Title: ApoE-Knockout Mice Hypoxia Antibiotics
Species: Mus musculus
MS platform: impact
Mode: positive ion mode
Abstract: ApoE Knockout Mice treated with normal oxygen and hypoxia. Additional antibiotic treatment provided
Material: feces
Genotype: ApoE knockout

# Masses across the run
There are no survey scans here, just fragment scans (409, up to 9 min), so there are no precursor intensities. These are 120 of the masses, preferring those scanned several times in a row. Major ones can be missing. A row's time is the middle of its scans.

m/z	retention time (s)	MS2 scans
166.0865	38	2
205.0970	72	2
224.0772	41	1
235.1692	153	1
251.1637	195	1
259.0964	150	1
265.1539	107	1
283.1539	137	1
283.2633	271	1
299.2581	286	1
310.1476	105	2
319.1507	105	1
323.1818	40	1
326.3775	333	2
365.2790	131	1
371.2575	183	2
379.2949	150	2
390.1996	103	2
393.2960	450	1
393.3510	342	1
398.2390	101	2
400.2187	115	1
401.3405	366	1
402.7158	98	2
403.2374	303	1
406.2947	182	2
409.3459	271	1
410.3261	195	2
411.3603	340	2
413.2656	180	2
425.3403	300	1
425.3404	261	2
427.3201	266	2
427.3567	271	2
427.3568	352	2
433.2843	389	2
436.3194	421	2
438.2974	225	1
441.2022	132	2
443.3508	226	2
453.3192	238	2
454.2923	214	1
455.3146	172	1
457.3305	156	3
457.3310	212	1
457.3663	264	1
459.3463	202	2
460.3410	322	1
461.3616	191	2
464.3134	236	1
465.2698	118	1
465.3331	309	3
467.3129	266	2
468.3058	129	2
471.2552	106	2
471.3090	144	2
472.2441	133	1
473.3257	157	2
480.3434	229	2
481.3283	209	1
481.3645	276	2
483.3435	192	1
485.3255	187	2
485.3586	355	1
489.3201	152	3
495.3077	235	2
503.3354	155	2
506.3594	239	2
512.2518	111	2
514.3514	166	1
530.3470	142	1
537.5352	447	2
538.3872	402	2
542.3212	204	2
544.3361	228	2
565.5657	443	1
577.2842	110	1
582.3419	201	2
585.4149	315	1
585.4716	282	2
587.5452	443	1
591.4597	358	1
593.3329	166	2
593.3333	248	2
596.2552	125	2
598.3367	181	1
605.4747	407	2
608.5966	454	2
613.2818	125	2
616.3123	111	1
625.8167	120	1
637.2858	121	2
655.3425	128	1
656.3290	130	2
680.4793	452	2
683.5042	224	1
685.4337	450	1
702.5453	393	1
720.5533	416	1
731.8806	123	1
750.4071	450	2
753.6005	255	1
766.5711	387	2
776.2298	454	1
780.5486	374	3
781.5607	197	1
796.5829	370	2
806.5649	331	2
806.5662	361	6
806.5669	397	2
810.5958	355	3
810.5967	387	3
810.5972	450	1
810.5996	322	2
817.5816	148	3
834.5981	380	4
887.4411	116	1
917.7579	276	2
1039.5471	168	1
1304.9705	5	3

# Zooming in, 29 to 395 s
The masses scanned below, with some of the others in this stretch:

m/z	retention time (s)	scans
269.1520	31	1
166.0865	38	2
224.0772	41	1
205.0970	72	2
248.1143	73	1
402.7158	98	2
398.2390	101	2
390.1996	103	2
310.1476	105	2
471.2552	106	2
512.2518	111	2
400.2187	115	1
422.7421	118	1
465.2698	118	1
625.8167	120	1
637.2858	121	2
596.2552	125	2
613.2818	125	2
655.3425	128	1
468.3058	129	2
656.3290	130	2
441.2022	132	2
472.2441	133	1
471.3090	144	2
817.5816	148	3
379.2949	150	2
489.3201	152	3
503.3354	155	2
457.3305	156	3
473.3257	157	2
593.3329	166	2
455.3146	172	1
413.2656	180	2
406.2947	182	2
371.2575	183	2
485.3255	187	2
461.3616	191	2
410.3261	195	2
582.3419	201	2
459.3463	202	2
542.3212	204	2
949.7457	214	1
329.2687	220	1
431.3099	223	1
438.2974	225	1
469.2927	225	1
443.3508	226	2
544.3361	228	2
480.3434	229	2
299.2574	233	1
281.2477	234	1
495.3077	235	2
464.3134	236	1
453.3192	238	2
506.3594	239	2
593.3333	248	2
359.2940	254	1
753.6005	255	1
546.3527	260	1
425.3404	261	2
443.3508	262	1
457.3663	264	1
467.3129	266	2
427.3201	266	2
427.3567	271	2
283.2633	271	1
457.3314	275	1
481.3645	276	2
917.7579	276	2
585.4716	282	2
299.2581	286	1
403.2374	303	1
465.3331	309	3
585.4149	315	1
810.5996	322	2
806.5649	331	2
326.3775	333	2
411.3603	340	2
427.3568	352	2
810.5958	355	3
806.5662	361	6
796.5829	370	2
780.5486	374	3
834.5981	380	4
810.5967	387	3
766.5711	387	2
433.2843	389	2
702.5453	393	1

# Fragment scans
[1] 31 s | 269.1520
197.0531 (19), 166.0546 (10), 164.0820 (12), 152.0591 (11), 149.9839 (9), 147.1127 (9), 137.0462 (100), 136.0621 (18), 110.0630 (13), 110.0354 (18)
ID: Fragments with one fitting formula: 147.1127 C6H15N2O2+.

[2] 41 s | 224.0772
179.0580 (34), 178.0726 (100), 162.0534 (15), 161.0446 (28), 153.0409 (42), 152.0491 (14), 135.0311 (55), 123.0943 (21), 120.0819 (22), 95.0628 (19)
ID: [M+H]+ of C8H9N5O3; a weak lead is N2-Carboxyethyl-guanine, O=C(O)CCNc1nc2nc[nH]c2c(=O)[nH]1 or something close to it.
Annotated peaks:
178.0726 = C7H8N5O+ (loss of CH2O2)
162.0534 = C7H6N4O+•
161.0446 = C7H5N4O+ (loss of CH5NO2)
153.0409 = C5H5N4O2+ (loss of C3H5NO)
Ranked candidates for C8H9N5O3 [M+H]+:
N2-Carboxyethyl-guanine, O=C(O)CCNc1nc2nc[nH]c2c(=O)[nH]1, p=0.47
2-[(6-oxo-1,7-dihydropurin-2-yl)amino]propanoic acid, CC(Nc1nc2nc[nH]c2c(=O)[nH]1)C(=O)O, p=0.18
not listed, p=0.35

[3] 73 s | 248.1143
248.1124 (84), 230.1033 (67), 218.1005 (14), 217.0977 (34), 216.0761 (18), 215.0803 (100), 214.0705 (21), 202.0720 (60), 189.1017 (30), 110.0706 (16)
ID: Ion C11H14N5O2+, likely [M+H]+ of C11H13N5O2; structure open. A better scan would help confirm this.
Annotated peaks:
248.1124 = C11H14N5O2+ (precursor)
230.1033 = C11H12N5O+ (loss of H2O)
215.0803 = C10H9N5O+•
202.0720 = C9H8N5O+ (loss of C2H6O)
110.0706 = C5H8N3+ (loss of C6H6N2O2)
Ranked candidates for C11H13N5O2 [M+H]+:
CC(CO)c1cn2c3nc[nH]c3c(=O)n(C)c2n1 (in silico), p=0.11
not listed, p=0.89

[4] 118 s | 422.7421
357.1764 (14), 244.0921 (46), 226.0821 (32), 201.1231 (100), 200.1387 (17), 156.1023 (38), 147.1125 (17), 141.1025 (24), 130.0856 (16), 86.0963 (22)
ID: Fragments with one fitting formula: 156.1023 C8H14NO2+, 147.1125 C6H15N2O2+, 141.1025 C7H13N2O+, 86.0963 C5H12N+.

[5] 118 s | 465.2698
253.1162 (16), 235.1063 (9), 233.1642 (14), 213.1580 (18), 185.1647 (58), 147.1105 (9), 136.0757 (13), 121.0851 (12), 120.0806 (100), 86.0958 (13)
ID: Ion C23H37N4O6+, likely [M+H]+ of C23H36N4O6; structure open.
Annotated peaks:
233.1642 = C14H21N2O+
185.1647 = C10H21N2O+
136.0757 = C8H10NO+
120.0806 = C8H10N+
86.0958 = C5H12N+

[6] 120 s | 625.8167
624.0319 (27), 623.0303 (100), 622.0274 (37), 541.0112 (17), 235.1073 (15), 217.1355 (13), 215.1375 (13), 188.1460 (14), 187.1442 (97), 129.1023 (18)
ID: Fragments with one fitting formula: 129.1023 C6H13N2O+.

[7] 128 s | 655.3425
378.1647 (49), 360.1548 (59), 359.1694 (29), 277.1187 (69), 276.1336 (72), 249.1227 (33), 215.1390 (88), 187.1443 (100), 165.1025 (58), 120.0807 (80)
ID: Fragments with one fitting formula: 165.1025 C9H13N2O+, 120.0807 C8H10N+.

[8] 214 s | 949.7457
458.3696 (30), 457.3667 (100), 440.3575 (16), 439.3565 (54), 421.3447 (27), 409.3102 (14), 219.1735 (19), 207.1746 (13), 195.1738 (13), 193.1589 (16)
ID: Tentative composition C60H101O8+.
Annotated peaks:
457.3667 = C30H49O3+
439.3565 = C30H47O2+
421.3447 = C30H45O+
409.3102 = C28H41O2+
219.1735 = C15H23O+
207.1746 = C14H23O+
195.1738 = C13H23O+
193.1589 = C13H21O+

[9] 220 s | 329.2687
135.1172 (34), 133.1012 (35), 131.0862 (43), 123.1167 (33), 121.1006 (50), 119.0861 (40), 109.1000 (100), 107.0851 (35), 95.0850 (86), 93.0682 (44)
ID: Ion C19H37O4+, likely [M+H]+ of C19H36O4; structure open.
Annotated peaks:
135.1172 = C10H15+
133.1012 = C10H13+
131.0862 = C10H11+
123.1167 = C9H15+
121.1006 = C9H13+
119.0861 = C9H11+
109.1000 = C8H13+
107.0851 = C8H11+
95.0850 = C7H11+

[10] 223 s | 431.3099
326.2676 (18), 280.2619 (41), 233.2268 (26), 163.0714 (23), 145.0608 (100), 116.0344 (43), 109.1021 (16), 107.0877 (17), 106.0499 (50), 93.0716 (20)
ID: [M+H]+ of C22H42N2O6; a weak lead is N-3-hydroxy-13-methyl-hexadecanoyl glycyl-serine, CC(C)CCCCCCCCCCCC(O)CC(=O)NCC(=O)NC(CO)C(=O)O or something close to it.
Annotated peaks:
326.2676 = C19H36NO3+ (loss of C3H7NO3)
280.2619 = C18H34NO+ (loss of C4H9NO5)
233.2268 = C17H29+ (loss of C5H14N2O6)
163.0714 = C5H11N2O4+
145.0608 = C5H9N2O3+
116.0344 = C4H6NO3+
106.0499 = C3H8NO3+

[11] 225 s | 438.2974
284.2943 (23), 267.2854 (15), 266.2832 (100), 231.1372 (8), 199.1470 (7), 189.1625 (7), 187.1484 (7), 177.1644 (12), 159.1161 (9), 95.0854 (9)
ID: Ion C21H45NO6P+, likely [M+H]+ of C21H44NO6P; structure open.
Annotated peaks:
284.2943 = C18H38NO+ (loss of C3H7O5P)
266.2832 = C18H36N+ (loss of C3H9O6P)
231.1372 = C15H19O2+
199.1470 = C15H19+
189.1625 = C14H21+
187.1484 = C14H19+
177.1644 = C13H21+
159.1161 = C12H15+
95.0854 = C7H11+

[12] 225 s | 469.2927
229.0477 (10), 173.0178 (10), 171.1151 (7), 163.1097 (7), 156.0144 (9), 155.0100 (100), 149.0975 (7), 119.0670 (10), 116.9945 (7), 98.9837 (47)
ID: Tentatively the lipid LPG O-16:1 (C22H45O8P, [M+H]+).
Annotated peaks:
229.0477 = C6H14O7P+
155.0100 = C3H8O5P+
98.9837 = H4O4P+

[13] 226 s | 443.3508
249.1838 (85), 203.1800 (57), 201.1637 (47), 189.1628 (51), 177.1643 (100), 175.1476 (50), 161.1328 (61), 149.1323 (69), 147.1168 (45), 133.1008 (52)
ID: Ion C29H47O3+, likely [M+H]+ of C29H46O3; structure open.
Annotated peaks:
249.1838 = C16H25O2+ (loss of C13H22O)
203.1800 = C15H23+
201.1637 = C15H21+
189.1628 = C14H21+
177.1643 = C13H21+
175.1476 = C13H19+
161.1328 = C12H17+
149.1323 = C11H17+
147.1168 = C11H15+
133.1008 = C10H13+

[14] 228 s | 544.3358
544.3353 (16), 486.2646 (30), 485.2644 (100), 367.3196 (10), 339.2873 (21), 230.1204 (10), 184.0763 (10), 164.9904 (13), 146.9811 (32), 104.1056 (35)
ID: Ion C26H52NNaO7P+, likely [M+Na]+ of C26H52NO7P; structure open.
Annotated peaks:
544.3353 = C26H52NNaO7P+ (precursor)
485.2644 = C23H43NaO7P+ (loss of C3H9N)
367.3196 = C23H43O3+ (loss of C3H9NNaO4P)
184.0763 = C12H10NO+
146.9811 = C2H5NaO4P+

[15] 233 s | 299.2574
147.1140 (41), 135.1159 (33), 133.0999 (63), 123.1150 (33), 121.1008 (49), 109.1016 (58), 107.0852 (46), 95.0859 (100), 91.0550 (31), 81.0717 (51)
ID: Ion formula C18H35O3+; adduct and structure open. A better scan would help confirm this.

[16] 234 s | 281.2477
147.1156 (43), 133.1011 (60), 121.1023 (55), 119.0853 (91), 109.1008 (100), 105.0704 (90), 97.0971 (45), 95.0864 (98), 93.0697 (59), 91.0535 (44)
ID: Tentatively the lipid FA 18:2 (C18H32O2, [M+H]+).
Annotated peaks:
147.1156 = C11H15+
133.1011 = C10H13+
119.0853 = C9H11+
109.1008 = C8H13+ (loss of C10H20O2)
105.0704 = C8H9+
93.0697 = C7H9+ (loss of C11H24O2)
91.0535 = C7H7+

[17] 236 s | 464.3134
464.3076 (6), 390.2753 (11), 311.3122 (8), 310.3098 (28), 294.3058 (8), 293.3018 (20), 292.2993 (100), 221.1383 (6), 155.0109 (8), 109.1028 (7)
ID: Tentatively the lipid LPE O-18:2 (C23H46NO6P, [M+H]+). A better scan would help confirm this.
Annotated peaks:
464.3076 = C23H47NO6P+ (precursor)
390.2753 = C20H41NO4P+ (loss of C3H6O2)
310.3098 = C20H40NO+ (loss of C3H7O5P)
292.2993 = C20H38N+ (loss of C3H9O6P)
155.0109 = C3H8O5P+

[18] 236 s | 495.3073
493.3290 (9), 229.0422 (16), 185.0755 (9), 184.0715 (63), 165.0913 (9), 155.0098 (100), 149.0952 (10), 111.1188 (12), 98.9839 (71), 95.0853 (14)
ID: Fragments with one fitting formula: 165.0913 C10H13O2+, 95.0853 C7H11+.

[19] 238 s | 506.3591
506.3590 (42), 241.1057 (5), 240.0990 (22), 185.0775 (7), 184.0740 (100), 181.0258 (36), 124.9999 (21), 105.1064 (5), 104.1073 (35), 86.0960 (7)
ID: Ion formula C26H53NO6P+; adduct and structure open. A better scan would help confirm this.
Annotated peaks:
506.3590 = C26H53NO6P+ (precursor)
240.0990 = C8H19NO5P+
184.0740 = C5H15NO4P+
181.0258 = C5H10O5P+
124.9999 = C2H6O4P+
104.1073 = C5H14NO+
86.0960 = C5H12N+

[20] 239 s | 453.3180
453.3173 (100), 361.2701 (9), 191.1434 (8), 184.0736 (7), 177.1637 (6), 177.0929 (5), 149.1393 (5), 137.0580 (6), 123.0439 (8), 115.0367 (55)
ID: Fragments with one fitting formula: 149.1393 C5H17N4O+, 123.0439 C7H7O2+.

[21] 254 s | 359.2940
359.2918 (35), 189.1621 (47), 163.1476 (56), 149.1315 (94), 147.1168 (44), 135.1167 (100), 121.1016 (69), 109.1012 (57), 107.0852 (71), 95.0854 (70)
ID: Tentatively Lithocholic acid, CC(CCC(=O)O)C1CCC2C3CCC4CC(O)CCC4(C)C3CCC12C (C24H40O3, [M+H-H2O]+).
Annotated peaks:
359.2918 = C24H39O2+ (precursor)
163.1476 = C12H19+ (loss of C12H20O2)
149.1315 = C11H17+
147.1168 = C11H15+
135.1167 = C10H15+
121.1016 = C9H13+
109.1012 = C8H13+
107.0852 = C8H11+
95.0854 = C7H11+
Ranked candidates for C24H40O3 [M+H-H2O]+:
Lithocholic acid, CC(CCC(=O)O)C1CCC2C3CCC4CC(O)CCC4(C)C3CCC12C, p=0.59
CC(CCC(=O)O)C1CCC2C3CCC4CCCC(O)C4(C)C3CCC12C, p=0.04
7alpha-Hydroxy-5beta-cholan-24-oic Acid, CC(CCC(=O)O)C1CCC2C3C(O)CC4CCCCC4(C)C3CCC12C, p=0.03
not listed, p=0.34

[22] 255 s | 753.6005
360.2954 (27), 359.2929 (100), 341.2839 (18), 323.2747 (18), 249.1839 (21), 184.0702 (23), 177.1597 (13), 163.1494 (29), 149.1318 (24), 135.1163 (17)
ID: Appears at about the same time as scan 21, and the two masses fit one molecule, C24H40O3, as [M+H-H2O]+ there and [2M+H]+ here. The ion is then C48H81O6+.
Annotated peaks:
359.2929 = C24H39O2+
341.2839 = C24H37O+
249.1839 = C16H25O2+
149.1318 = C11H17+
135.1163 = C10H15+

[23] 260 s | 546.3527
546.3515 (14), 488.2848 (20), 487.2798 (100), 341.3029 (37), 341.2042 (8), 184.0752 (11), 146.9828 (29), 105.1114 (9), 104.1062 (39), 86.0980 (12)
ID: Tentatively the lipid LPC 18:0 (C26H54NO7P, [M+Na]+).
Annotated peaks:
546.3515 = C26H54NNaO7P+ (precursor)
487.2798 = C23H45NaO7P+ (loss of C3H9N)
184.0752 = C12H10NO+
104.1062 = C5H14NO+

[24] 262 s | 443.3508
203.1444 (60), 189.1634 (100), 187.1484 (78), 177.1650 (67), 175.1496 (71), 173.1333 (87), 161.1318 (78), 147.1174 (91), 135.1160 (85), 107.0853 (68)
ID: Ion C29H47O3+, likely [M+H]+ of C29H46O3; structure open.
Annotated peaks:
189.1634 = C14H21+
187.1484 = C14H19+
161.1318 = C12H17+
147.1174 = C11H15+
135.1160 = C10H15+
107.0853 = C8H11+
Ranked candidates for C29H46O3 [M+H]+:
CC(=O)C1CCC2(C=O)CCC3(C)C(CCC4C5(C)CCC(O)C(C)(C)C5CCC43C)C12, p=0.07
C=C(C)C1CCC2(C(=O)O)CCC3(C)C(CCC4C5(C)CC(O)C(C)(C)C5CCC43C)C12, p=0.06
CC1CCC23COC4(CCC5C6(C)CCC(O)C(C)(C)C6CCC5(C)C4(C)CC2=O)C3C1, p=0.04
not listed, p=0.83

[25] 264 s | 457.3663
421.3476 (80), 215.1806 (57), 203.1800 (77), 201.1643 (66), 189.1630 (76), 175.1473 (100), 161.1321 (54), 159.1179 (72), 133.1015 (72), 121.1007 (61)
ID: Ion C30H49O3+, likely [M+H]+ of C30H48O3; structure open.
Annotated peaks:
421.3476 = C30H45O+ (loss of 2 H2O)
203.1800 = C15H23+
201.1643 = C15H21+
189.1630 = C14H21+
175.1473 = C13H19+
161.1321 = C12H17+
133.1015 = C10H13+
121.1007 = C9H13+
Ranked candidates for C30H48O3 [M+H]+:
CC1CCC2(C=O)CCC3(C)C(=CCC4C5(C)CC(O)C(O)C(C)(C)C5CCC43C)C2C1C, p=0.06
Oleanolic acid, CC1(C)CCC2(C(=O)O)CCC3(C)C(=CCC4C5(C)CCC(O)C(C)(C)C5CCC43C)C2C1, p=0.06
Soyasapogenol E, CC1(C)CC(=O)C2(C)CCC3(C)C(=CCC4C5(C)CCC(O)C(C)(CO)C5CCC43C)C2C1, p=0.05
C=C(C)C1CCC2(CO)CCC3(C)C(CCC4C5(C)CCC(=O)C(C)(CO)C5CCC43C)C12, p=0.04
Betulinic Acid, C=C(C)C1CCC2(C(=O)O)CCC3(C)C(CCC4C5(C)CCC(O)C(C)(C)C5CCC43C)C12, p=0.03
not listed, p=0.76

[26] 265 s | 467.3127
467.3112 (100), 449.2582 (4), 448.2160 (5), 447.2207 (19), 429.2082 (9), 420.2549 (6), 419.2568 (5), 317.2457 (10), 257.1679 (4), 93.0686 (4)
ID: Tentative composition C28H44NaO4+. This ion alone may not settle the call.

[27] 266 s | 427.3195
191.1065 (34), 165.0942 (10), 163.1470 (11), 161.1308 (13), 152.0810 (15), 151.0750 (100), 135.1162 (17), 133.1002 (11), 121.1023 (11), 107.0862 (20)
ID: Tentative composition C28H43O3+.
Annotated peaks:
191.1065 = C12H15O2+
163.1470 = C12H19+
151.0750 = C9H11O2+
135.1162 = C10H15+
133.1002 = C10H13+
107.0862 = C8H11+
Ranked candidates for C28H42O3 [M+H]+:
13'-Hydroxy-gamma-tocotrienol, CC(=CCCC(C)=CCCC(C)=CCCC1(C)CCc2cc(O)c(C)c(C)c2O1)CO, p=0.15
COc1cc(C)c2c(c1)CC1C(C)(CCC3C1(C)CCC1C(C)(C)C(O)CCC13C)O2, p=0.04
not listed, p=0.81

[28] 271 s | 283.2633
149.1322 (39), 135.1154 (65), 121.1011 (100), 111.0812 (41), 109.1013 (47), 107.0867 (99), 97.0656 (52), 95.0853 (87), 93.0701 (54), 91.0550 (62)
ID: Tentative composition C18H35O2+. This ion alone may not settle the call.
Annotated peaks:
149.1322 = C11H17+
121.1011 = C9H13+
111.0812 = C7H11O+ (loss of C11H24O)
109.1013 = C8H13+ (loss of C10H22O2)
97.0656 = C6H9O+ (loss of C12H26O)
95.0853 = C7H11+ (loss of C11H24O2)
93.0701 = C7H9+
91.0550 = C7H7+

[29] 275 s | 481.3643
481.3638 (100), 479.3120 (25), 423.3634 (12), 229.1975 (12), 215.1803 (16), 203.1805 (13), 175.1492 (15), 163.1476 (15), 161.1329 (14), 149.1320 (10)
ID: Ion C30H50NaO3+, likely [M+Na]+ of C30H50O3; structure open.

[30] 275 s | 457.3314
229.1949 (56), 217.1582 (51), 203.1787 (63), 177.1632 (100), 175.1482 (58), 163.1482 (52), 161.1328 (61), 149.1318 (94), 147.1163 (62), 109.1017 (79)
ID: Ion C29H45O4+, likely [M+H]+ of C29H44O4; structure open.
Annotated peaks:
229.1949 = C17H25+
217.1582 = C15H21O+
203.1787 = C15H23+
177.1632 = C13H21+
175.1482 = C13H19+
163.1482 = C12H19+
161.1328 = C12H17+
149.1318 = C11H17+
147.1163 = C11H15+
109.1017 = C8H13+

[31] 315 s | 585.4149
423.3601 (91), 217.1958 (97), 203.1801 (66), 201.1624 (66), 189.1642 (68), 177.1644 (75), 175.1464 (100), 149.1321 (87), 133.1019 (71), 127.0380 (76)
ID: Tentative composition C36H57O6+. This ion alone may not settle the call.
Annotated peaks:
423.3601 = C30H47O+ (loss of C6H10O5)
189.1642 = C14H21+
177.1644 = C13H21+
149.1321 = C11H17+
133.1019 = C10H13+
127.0380 = C6H7O3+

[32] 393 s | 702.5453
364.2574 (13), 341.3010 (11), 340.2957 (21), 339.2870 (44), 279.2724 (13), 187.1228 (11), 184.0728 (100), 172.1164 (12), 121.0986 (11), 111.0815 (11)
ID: Tentative composition C39H77NO7P+. Class: Glycerophospholipids. A better scan would help confirm this.
Annotated peaks:
184.0728 = C5H15NO4P+

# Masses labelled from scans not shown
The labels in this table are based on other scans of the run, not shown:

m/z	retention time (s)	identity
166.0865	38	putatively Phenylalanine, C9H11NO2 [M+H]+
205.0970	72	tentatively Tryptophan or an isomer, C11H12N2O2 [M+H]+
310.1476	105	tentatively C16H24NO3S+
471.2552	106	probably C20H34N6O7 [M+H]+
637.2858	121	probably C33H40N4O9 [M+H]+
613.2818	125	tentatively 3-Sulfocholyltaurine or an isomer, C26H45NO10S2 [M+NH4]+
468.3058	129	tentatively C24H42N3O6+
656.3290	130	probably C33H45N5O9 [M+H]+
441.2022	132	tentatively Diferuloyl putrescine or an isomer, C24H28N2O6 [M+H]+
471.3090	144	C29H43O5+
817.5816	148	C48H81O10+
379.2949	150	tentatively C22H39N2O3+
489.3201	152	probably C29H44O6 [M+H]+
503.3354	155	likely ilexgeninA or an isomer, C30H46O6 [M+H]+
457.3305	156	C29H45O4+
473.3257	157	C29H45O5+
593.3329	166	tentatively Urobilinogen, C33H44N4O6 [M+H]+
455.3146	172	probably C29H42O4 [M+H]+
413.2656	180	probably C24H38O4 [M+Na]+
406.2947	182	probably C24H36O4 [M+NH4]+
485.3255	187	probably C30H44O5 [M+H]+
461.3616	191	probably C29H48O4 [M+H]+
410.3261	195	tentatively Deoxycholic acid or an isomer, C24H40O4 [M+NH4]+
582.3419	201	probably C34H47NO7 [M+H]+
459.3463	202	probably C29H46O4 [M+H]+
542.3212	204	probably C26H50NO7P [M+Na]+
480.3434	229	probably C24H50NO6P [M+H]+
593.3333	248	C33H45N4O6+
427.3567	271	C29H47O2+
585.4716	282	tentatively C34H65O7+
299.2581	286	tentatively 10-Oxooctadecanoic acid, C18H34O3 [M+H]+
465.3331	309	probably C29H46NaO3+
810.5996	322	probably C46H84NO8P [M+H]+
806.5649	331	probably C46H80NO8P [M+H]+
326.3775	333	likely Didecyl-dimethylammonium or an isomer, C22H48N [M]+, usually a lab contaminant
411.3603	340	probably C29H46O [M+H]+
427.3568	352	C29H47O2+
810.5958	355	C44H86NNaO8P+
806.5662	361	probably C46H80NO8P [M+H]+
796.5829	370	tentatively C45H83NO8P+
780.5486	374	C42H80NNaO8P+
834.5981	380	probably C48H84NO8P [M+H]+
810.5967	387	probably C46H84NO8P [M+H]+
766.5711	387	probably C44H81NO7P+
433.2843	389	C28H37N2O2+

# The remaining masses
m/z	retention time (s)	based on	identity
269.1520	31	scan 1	unassigned
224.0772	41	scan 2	tentatively N2-Carboxyethyl-guanine or an isomer, C8H9N5O3 [M+H]+
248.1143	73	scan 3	probably C11H13N5O2 [M+H]+
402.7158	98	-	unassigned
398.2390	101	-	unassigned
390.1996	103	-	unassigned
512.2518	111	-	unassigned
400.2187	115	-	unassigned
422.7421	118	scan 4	unassigned
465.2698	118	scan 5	probably C23H36N4O6 [M+H]+
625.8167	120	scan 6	unassigned
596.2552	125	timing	probably [M+H]+ of the molecule that gives 613.2818 (tentatively 3-Sulfocholyltaurine or an isomer)
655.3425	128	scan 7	unassigned
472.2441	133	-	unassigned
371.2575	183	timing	probably [M+H-H2O]+ of the molecule that gives 406.2947 (C24H36O4)
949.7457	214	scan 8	tentatively C60H101O8+
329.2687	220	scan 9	probably C19H36O4 [M+H]+
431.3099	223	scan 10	tentatively N-3-hydroxy-13-methyl-hexadecanoyl glycyl-serine or an isomer, C22H42N2O6 [M+H]+
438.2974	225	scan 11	probably C21H44NO6P [M+H]+
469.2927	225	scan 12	tentatively LPG O-16:1, C22H45O8P [M+H]+
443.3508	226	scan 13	probably C29H46O3 [M+H]+
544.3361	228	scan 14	probably C26H52NO7P [M+Na]+
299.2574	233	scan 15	probably C18H35O3+
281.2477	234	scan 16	tentatively FA 18:2, C18H32O2 [M+H]+
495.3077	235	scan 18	unassigned
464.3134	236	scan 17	tentatively LPE O-18:2, C23H46NO6P [M+H]+
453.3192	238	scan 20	unassigned
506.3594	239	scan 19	probably C26H53NO6P+
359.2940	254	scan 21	tentatively Lithocholic acid, C24H40O3 [M+H-H2O]+
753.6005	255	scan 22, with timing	probably [2M+H]+ of the molecule that gives 359.2940 (tentatively Lithocholic acid)
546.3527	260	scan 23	tentatively LPC 18:0, C26H54NO7P [M+Na]+
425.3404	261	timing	probably [M+H-H2O]+ of the molecule that gives 443.3508 (C29H46O3)
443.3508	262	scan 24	probably C29H46O3 [M+H]+
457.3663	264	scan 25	probably C30H48O3 [M+H]+
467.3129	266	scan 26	tentatively C28H44NaO4+
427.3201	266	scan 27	tentatively C28H43O3+
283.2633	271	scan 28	tentatively C18H35O2+
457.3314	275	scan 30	probably C29H44O4 [M+H]+
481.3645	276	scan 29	probably C30H50O3 [M+Na]+
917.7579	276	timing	probably [2M+H]+ of the molecule that gives 481.3645 (C30H50O3)
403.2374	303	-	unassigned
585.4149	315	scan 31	tentatively C36H57O6+
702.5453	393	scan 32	tentatively C39H77NO7P+

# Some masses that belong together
- At 125 s, 2 masses probably come from one molecule, tentatively 3-Sulfocholyltaurine or an isomer (C26H45NO10S2): 613.2818 [M+NH4]+ and 596.2552 [M+H]+.
- At 182 s, 2 masses probably come from one molecule, C24H36O4: 406.2947 [M+NH4]+ and 371.2575 [M+H-H2O]+.
- At 254 s, 2 masses probably come from one molecule, tentatively Lithocholic acid (C24H40O3): 359.2940 [M+H-H2O]+ and 753.6005 [2M+H]+.
- At 262 s, 2 masses probably come from one molecule, C29H46O3: 443.3508 [M+H]+ and 425.3404 [M+H-H2O]+.
- At 276 s, 2 masses probably come from one molecule, C30H50O3: 481.3645 [M+Na]+ and 917.7579 [2M+H]+.